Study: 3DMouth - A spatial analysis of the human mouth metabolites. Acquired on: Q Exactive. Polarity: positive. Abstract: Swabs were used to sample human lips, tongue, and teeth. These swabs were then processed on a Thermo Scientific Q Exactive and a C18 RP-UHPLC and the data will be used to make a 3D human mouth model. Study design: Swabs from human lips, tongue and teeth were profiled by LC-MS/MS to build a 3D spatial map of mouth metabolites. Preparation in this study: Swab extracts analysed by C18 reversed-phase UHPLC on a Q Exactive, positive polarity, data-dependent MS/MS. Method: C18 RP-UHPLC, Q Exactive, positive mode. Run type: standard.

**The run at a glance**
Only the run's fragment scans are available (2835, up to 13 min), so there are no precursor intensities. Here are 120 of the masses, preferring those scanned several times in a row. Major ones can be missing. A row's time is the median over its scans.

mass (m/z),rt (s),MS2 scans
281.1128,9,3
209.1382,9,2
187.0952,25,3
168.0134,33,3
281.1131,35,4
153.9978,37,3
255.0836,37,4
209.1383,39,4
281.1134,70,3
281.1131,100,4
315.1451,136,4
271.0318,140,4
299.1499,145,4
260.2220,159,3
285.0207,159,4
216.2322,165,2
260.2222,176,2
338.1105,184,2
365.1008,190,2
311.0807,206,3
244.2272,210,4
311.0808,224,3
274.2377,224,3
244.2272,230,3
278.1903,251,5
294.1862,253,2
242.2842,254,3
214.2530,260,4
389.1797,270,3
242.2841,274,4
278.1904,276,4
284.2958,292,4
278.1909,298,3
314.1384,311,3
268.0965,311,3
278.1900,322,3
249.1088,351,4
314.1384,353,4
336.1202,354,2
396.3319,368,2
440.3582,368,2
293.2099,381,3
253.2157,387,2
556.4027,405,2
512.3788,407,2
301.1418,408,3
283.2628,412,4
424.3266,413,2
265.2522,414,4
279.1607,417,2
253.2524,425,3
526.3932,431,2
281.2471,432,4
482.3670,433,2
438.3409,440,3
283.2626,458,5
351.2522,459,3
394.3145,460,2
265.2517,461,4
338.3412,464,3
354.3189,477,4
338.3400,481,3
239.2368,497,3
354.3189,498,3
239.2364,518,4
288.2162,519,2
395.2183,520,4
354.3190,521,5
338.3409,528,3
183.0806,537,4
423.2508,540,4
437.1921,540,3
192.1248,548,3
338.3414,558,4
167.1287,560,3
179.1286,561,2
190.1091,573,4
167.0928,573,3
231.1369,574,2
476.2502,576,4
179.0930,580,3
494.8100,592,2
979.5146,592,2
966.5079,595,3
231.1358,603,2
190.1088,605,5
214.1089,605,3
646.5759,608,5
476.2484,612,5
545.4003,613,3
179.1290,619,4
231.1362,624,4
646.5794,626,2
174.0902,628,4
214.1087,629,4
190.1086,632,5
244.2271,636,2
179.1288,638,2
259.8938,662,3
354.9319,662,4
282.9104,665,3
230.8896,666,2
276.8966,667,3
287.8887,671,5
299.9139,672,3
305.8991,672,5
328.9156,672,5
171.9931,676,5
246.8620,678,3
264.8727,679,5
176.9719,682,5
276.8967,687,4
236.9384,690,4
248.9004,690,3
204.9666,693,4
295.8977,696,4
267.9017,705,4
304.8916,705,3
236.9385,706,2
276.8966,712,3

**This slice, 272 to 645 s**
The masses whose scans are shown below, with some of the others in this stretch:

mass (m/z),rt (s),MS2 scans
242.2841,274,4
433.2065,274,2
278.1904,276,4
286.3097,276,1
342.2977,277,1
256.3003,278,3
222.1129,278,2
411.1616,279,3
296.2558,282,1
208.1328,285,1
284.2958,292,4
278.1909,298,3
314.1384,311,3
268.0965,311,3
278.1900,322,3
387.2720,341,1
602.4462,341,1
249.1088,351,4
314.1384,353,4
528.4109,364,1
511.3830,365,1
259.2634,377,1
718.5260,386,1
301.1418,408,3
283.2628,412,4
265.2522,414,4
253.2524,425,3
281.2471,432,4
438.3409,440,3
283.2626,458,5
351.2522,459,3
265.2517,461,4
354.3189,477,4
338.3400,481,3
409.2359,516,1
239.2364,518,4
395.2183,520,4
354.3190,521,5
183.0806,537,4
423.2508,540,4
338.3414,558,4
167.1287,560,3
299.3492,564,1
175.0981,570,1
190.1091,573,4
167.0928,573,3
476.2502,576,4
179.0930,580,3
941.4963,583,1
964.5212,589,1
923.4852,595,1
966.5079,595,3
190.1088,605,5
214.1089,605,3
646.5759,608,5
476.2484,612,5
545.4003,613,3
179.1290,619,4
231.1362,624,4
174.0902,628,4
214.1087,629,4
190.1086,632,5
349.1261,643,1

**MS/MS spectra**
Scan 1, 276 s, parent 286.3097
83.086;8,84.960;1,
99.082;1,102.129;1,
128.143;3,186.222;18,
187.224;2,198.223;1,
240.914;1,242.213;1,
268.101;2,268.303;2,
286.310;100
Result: Tentative composition C18H40NO+. This scan alone may not settle the call.
Assigned peaks: 286.310: C18H40NO+ precursor; 268.303: C18H38N+ (H2O lost); 198.223: C13H28N+ (C5H12O lost); 186.222: C12H28N+ (C6H12O lost); 128.143: C8H18N+ (C10H22O lost); 102.129: C6H16N+ (C12H24O lost); 99.082: C6H11O+; 83.086: C6H11+

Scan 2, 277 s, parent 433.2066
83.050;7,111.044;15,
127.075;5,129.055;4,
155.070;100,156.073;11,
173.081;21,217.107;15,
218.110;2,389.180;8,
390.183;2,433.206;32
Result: [M+H]+ of C20H32O10; best candidate, uncertain: 1,4,7,14,17,20-hexaoxacyclohexacosane-8,13,21,26-tetrone, O=C1CCCCC(=O)OCCOCCOC(=O)CCCCC(=O)OCCOCCO1. Class: Carboxylic acids and derivatives.
Candidates for C20H32O10 [M+H]+, with the chance of each: 1,4,7,14,17,20-hexaoxacyclohexacosane-8,13,21,26-tetrone, O=C1CCCCC(=O)OCCOCCOC(=O)CCCCC(=O)OCCOCCO1: 67%; something else: 33%
Assigned peaks: 433.206: C20H33O10+ precursor; 389.180: C18H29O9+ (C2H4O lost); 217.107: C10H17O5+; 173.081: C8H13O4+; 155.070: C8H11O3+; 129.055: C6H9O3+; 127.075: C7H11O2+; 111.044: C6H7O2+; 83.050: C5H7O+

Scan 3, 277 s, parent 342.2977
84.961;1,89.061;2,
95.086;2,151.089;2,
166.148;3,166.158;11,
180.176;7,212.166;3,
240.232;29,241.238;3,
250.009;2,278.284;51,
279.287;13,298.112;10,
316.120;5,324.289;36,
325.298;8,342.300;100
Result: Tentative composition C20H40NO3+. This scan alone may not settle the call.
Assigned peaks: 342.300: C20H40NO3+ precursor; 324.289: C20H38NO2+ (H2O lost); 278.284: C19H36N+ (CH2O2 + H2O lost); 240.232: C15H30NO+ (C5H10O2 lost); 212.166: C12H22NO2+ (C8H18O lost); 180.176: C12H22N+ (C8H18O3 lost); 166.158: C11H20N+ (C9H20O3 lost); 95.086: C7H11+

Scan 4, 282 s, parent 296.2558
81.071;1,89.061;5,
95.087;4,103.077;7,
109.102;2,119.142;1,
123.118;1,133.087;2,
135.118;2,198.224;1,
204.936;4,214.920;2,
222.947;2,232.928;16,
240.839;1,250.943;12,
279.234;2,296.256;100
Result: By mass alone: 95.087 C7H11+, 89.061 C4H9O2+, 81.071 C6H9+. Commonly read as 89.061 (polyethylene glycol unit), though other structures fit. No confident formula. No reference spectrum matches.

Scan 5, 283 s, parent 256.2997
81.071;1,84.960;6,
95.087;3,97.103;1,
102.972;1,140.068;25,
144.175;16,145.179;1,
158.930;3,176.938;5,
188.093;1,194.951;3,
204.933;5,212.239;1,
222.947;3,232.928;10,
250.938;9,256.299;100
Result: By mass alone: 144.175 C9H22N+. No confident formula. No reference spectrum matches.

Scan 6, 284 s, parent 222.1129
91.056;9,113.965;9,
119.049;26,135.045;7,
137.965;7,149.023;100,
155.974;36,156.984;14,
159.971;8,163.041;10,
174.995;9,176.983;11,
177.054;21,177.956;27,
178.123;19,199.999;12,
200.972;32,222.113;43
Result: Ion formula C12H16NO3+; adduct and structure open. This scan alone may not settle the call.
Candidates for C12H16NO3 [M]+, with the chance of each: C[N+](C)(C)CC(=O)c1ccc(C(=O)O)cc1 (in silico): 9%; [2-(1,3-benzodioxol-5-yl)-2-oxoethyl]-trimethylazanium, C[N+](C)(C)CC(=O)c1ccc2c(c1)OCO2: 3%; something else: 88%
Assigned peaks: 222.113: C12H16NO3+ precursor; 178.123: C11H16NO+ (CO2 lost); 177.054: C10H9O3+ (C2H7N lost); 163.041: C9H7O3+ (C3H9N lost); 149.023: C8H5O3+ (C4H11N lost); 135.045: C8H7O2+ (C4H9NO lost); 119.049: C8H7O+ (C4H9NO2 lost); 91.056: C7H7+ (C5H9NO3 lost)

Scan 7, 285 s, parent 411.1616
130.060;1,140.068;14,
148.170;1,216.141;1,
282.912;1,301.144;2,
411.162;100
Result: Ion formula C18H28NaO9+; adduct and structure open. This ion alone may not settle the call.

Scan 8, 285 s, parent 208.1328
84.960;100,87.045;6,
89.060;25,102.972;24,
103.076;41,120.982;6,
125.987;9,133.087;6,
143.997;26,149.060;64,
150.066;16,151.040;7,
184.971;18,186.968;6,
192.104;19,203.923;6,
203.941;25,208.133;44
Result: Tentative composition C12H18NO2+.

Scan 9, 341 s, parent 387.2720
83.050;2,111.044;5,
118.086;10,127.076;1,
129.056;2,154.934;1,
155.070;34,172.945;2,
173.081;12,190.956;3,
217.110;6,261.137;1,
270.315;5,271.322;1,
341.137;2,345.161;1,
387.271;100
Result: C19H40NaO6+; most likely C19H40O6 as [M+Na]+. No structure assigned. Class: Organooxygen compounds. This ion alone may not settle the call.
Assigned peaks: 387.271: C19H40NaO6+ precursor; 155.070: C8H11O3+; 129.056: C6H9O3+; 111.044: C6H7O2+; 83.050: C5H7O+

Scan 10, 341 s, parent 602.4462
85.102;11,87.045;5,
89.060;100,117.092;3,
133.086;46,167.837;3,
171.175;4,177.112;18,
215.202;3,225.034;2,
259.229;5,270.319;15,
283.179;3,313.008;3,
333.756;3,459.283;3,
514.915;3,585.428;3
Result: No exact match. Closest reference: Polidocanol, CCCCCCCCCCCCOCCOCCOCCOCCOCCOCCOCCOCCOCCO ([M+NH4]+ 600.4681), shifted by +1.9793 (+O -CH2). 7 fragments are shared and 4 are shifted. Ion C29H64NO11+, neutral C29H60O11. The scaffold is a hypothesis.
Assigned peaks: 259.229: C15H31O3+; 215.202: C13H27O2+; 177.112: C8H17O4+; 171.175: C11H23O+; 133.086: C6H13O3+; 117.092: C6H13O2+; 89.060: C4H9O2+; 87.045: C4H7O2+; 85.102: C6H13+

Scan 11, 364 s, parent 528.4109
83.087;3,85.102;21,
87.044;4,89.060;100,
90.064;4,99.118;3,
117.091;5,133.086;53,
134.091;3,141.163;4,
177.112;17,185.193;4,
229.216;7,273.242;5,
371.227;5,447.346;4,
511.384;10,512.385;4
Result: [M+NH4]+ of C26H54O9; a weak lead is CCCCCCCCCCOCCOCCOCCOCCOCCOCCOCCOCCO or something close to it. Class: Organooxygen compounds.
Assigned peaks: 511.384: C26H55O9+ (NH3 lost); 371.227: C16H35O9+ (C10H23N lost); 273.242: C16H33O3+; 229.216: C14H29O2+; 177.112: C8H17O4+; 133.086: C6H13O3+; 117.091: C6H13O2+; 89.060: C4H9O2+; 85.102: C6H13+

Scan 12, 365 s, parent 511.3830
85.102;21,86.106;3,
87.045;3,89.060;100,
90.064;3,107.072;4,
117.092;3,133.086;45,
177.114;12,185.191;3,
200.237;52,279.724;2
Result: Appears at about the same time as scan 11, and the two masses fit one molecule, C26H54O9, as [M+NH4]+ there and [M+H]+ here. So this ion is probably C26H55O9+.
Assigned peaks: 177.114: C8H17O4+; 133.086: C6H13O3+; 107.072: C4H11O3+; 89.060: C4H9O2+; 85.102: C6H13+

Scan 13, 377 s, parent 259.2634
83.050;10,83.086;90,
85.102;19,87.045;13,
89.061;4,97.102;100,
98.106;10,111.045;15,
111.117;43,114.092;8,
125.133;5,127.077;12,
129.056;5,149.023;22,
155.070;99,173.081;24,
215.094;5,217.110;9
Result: C16H35O2+; most likely C16H34O2 as [M+H]+. No structure assigned. Class: Fatty Acyls.
Candidates for C16H34O2 [M+H]+, with the chance of each: 1,16-Hexadecanediol, OCCCCCCCCCCCCCCCCO: 8%; hexadecane-1,8-diol, CCCCCCCCC(O)CCCCCCCO: 7%; hexadecane-1,9-diol, CCCCCCCC(O)CCCCCCCCO (in silico): 4%; hexadecane-1,12-diol, CCCCC(O)CCCCCCCCCCCO: 3%; hexadecane-1,6-diol, CCCCCCCCCCC(O)CCCCCO (in silico): 3%; something else: 75%
Assigned peaks: 125.133: C9H17+; 111.117: C8H15+; 97.102: C7H13+; 85.102: C6H13+ (C10H22O2 lost); 83.086: C6H11+

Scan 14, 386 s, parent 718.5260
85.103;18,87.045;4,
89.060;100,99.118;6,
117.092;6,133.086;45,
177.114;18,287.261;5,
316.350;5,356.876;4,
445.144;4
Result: C35H76NO13+; most likely C35H72O13 as [M+NH4]+. No structure assigned. Class: Organooxygen compounds.
Candidates for C35H72O13 [M+NH4]+, with the chance of each: CCCCCCCCCCCOCCOCCOCCOCCOCCOCCOCCOCCOCCOCCOCCOCCO: 48%; something else: 52%
Assigned peaks: 287.261: C17H35O3+; 177.114: C8H17O4+; 133.086: C6H13O3+; 117.092: C6H13O2+; 99.118: C7H15+; 89.060: C4H9O2+; 87.045: C4H7O2+; 85.103: C6H13+

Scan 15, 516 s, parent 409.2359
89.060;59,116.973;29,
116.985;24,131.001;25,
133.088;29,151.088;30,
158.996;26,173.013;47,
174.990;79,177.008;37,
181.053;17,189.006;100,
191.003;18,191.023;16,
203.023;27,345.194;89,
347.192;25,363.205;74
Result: By mass alone: 89.060 C4H9O2+. Commonly read as 89.060 (polyethylene glycol unit), though other structures fit. No confident formula. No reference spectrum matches.

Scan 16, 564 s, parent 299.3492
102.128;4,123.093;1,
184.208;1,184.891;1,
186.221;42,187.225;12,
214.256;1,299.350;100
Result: Tentative composition C20H44N+. The selected precursor is its M+1 isotope peak.

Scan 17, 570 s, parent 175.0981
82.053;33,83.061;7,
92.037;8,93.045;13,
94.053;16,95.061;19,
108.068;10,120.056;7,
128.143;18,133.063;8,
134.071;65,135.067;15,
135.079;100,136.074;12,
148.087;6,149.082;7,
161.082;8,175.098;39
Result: Ion formula C9H11N4+; adduct and structure open.
Assigned peaks: 175.098: C9H11N4+ precursor; 161.082: C8H9N4+ (CH2 lost); 149.082: C7H9N4+ (C2H2 lost); 148.087: C8H10N3+ (HCN lost); 135.067: C6H7N4+ (C3H4 lost); 134.071: C7H8N3+ (C2H3N lost); 120.056: C6H6N3+ (C3H5N lost); 95.061: C5H7N2+ (C4H4N2 lost); 93.045: C5H5N2+ (C4H6N2 lost); 83.061: C4H7N2+ (C5H4N2 lost)

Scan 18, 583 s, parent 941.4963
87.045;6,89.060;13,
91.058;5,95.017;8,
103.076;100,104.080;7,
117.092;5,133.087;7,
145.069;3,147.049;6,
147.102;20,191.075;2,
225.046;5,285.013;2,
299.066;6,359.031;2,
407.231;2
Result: By mass alone: 89.060 C4H9O2+, 87.045 C4H7O2+. No confident formula. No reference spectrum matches.

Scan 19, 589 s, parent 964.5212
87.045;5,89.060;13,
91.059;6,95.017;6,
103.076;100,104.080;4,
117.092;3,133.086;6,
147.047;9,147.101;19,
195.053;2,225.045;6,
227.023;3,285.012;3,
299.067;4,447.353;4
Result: By mass alone: 89.060 C4H9O2+, 87.045 C4H7O2+. No confident formula. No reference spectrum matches.

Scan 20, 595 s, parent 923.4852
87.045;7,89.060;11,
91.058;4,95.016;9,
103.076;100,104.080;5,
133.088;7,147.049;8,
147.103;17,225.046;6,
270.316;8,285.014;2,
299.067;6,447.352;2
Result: By mass alone: 89.060 C4H9O2+, 87.045 C4H7O2+. No confident formula. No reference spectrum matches.

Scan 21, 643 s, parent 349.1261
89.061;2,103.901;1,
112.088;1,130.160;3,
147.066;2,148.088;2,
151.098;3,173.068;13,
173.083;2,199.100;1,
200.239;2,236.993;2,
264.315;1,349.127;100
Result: By mass alone: 130.160 C8H20N+, 89.061 C4H9O2+. Commonly read as 89.061 (polyethylene glycol unit), though other structures fit. No confident formula. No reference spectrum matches.

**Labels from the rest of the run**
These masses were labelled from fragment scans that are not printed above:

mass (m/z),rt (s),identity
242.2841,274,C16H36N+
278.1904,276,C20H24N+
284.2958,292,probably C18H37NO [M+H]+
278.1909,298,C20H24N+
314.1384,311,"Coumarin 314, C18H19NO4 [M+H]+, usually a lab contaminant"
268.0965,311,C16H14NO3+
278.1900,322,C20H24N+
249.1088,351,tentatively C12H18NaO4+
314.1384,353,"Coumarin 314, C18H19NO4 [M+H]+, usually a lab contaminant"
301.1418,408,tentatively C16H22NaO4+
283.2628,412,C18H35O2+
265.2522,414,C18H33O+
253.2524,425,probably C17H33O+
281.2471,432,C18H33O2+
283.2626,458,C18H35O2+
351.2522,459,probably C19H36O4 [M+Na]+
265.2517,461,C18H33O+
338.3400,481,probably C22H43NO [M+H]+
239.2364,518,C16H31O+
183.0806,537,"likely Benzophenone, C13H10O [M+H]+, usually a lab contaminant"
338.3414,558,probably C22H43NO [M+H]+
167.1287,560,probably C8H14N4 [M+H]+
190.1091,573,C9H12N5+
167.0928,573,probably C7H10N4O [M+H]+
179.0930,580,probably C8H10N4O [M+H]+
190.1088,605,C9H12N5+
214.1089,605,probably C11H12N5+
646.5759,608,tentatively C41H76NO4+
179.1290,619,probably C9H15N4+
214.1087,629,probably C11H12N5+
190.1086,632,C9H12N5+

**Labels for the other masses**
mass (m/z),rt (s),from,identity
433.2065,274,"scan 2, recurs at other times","tentatively 1,4,7,14,17,20-hexaoxacyclohexacosane-8,13,21,26-tetrone, C20H32O10 [M+H]+, usually a lab contaminant (perhaps background, or a peak's tail)"
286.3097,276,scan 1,tentatively C18H40NO+
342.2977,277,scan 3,tentatively C20H40NO3+
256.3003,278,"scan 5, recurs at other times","not assigned (perhaps background, or a peak's tail)"
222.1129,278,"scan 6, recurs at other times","probably C12H16NO3+ (perhaps background, or a peak's tail)"
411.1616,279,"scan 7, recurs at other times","probably C18H28NaO9+ (perhaps background, or a peak's tail)"
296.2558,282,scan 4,not assigned
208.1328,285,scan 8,tentatively C12H18NO2+
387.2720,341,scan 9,probably C19H40O6 [M+Na]+
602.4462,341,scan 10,probably C29H60O11 [M+NH4]+
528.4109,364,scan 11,"tentatively CCCCCCCCCCOCCOCCOCCOCCOCCOCCOCCOCCO or an isomer, C26H54O9 [M+NH4]+, usually a lab contaminant"
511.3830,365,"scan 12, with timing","probably [M+H]+ of the molecule that gives 528.4109 (tentatively CCCCCCCCCCOCCOCCOCCOCCOCCOCCOCCOCCO or an isomer), usually a lab contaminant"
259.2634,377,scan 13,probably C16H34O2 [M+H]+
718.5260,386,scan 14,"probably C35H72O13 [M+NH4]+, in a PEG-type series, so probably a contaminant"
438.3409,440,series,"probably an ethoxylated polymer, one of a series 44.026 Da apart in neutral mass"
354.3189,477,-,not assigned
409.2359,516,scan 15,not assigned
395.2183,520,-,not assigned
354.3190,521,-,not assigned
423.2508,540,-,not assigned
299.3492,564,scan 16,perhaps an isotope peak of C20H44N+
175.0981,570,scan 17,C9H11N4+
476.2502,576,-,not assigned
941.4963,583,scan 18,not assigned
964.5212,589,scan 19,not assigned
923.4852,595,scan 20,not assigned
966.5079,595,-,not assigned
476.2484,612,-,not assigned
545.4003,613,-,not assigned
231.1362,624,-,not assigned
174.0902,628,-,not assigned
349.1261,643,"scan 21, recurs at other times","not assigned (perhaps background, or a peak's tail)"

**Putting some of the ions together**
- At 364 s, 2 masses probably come from one molecule, tentatively CCCCCCCCCCOCCOCCOCCOCCOCCOCCOCCOCCO or an isomer (C26H54O9), usually a lab contaminant: 528.4109 [M+NH4]+ and 511.3830 [M+H]+.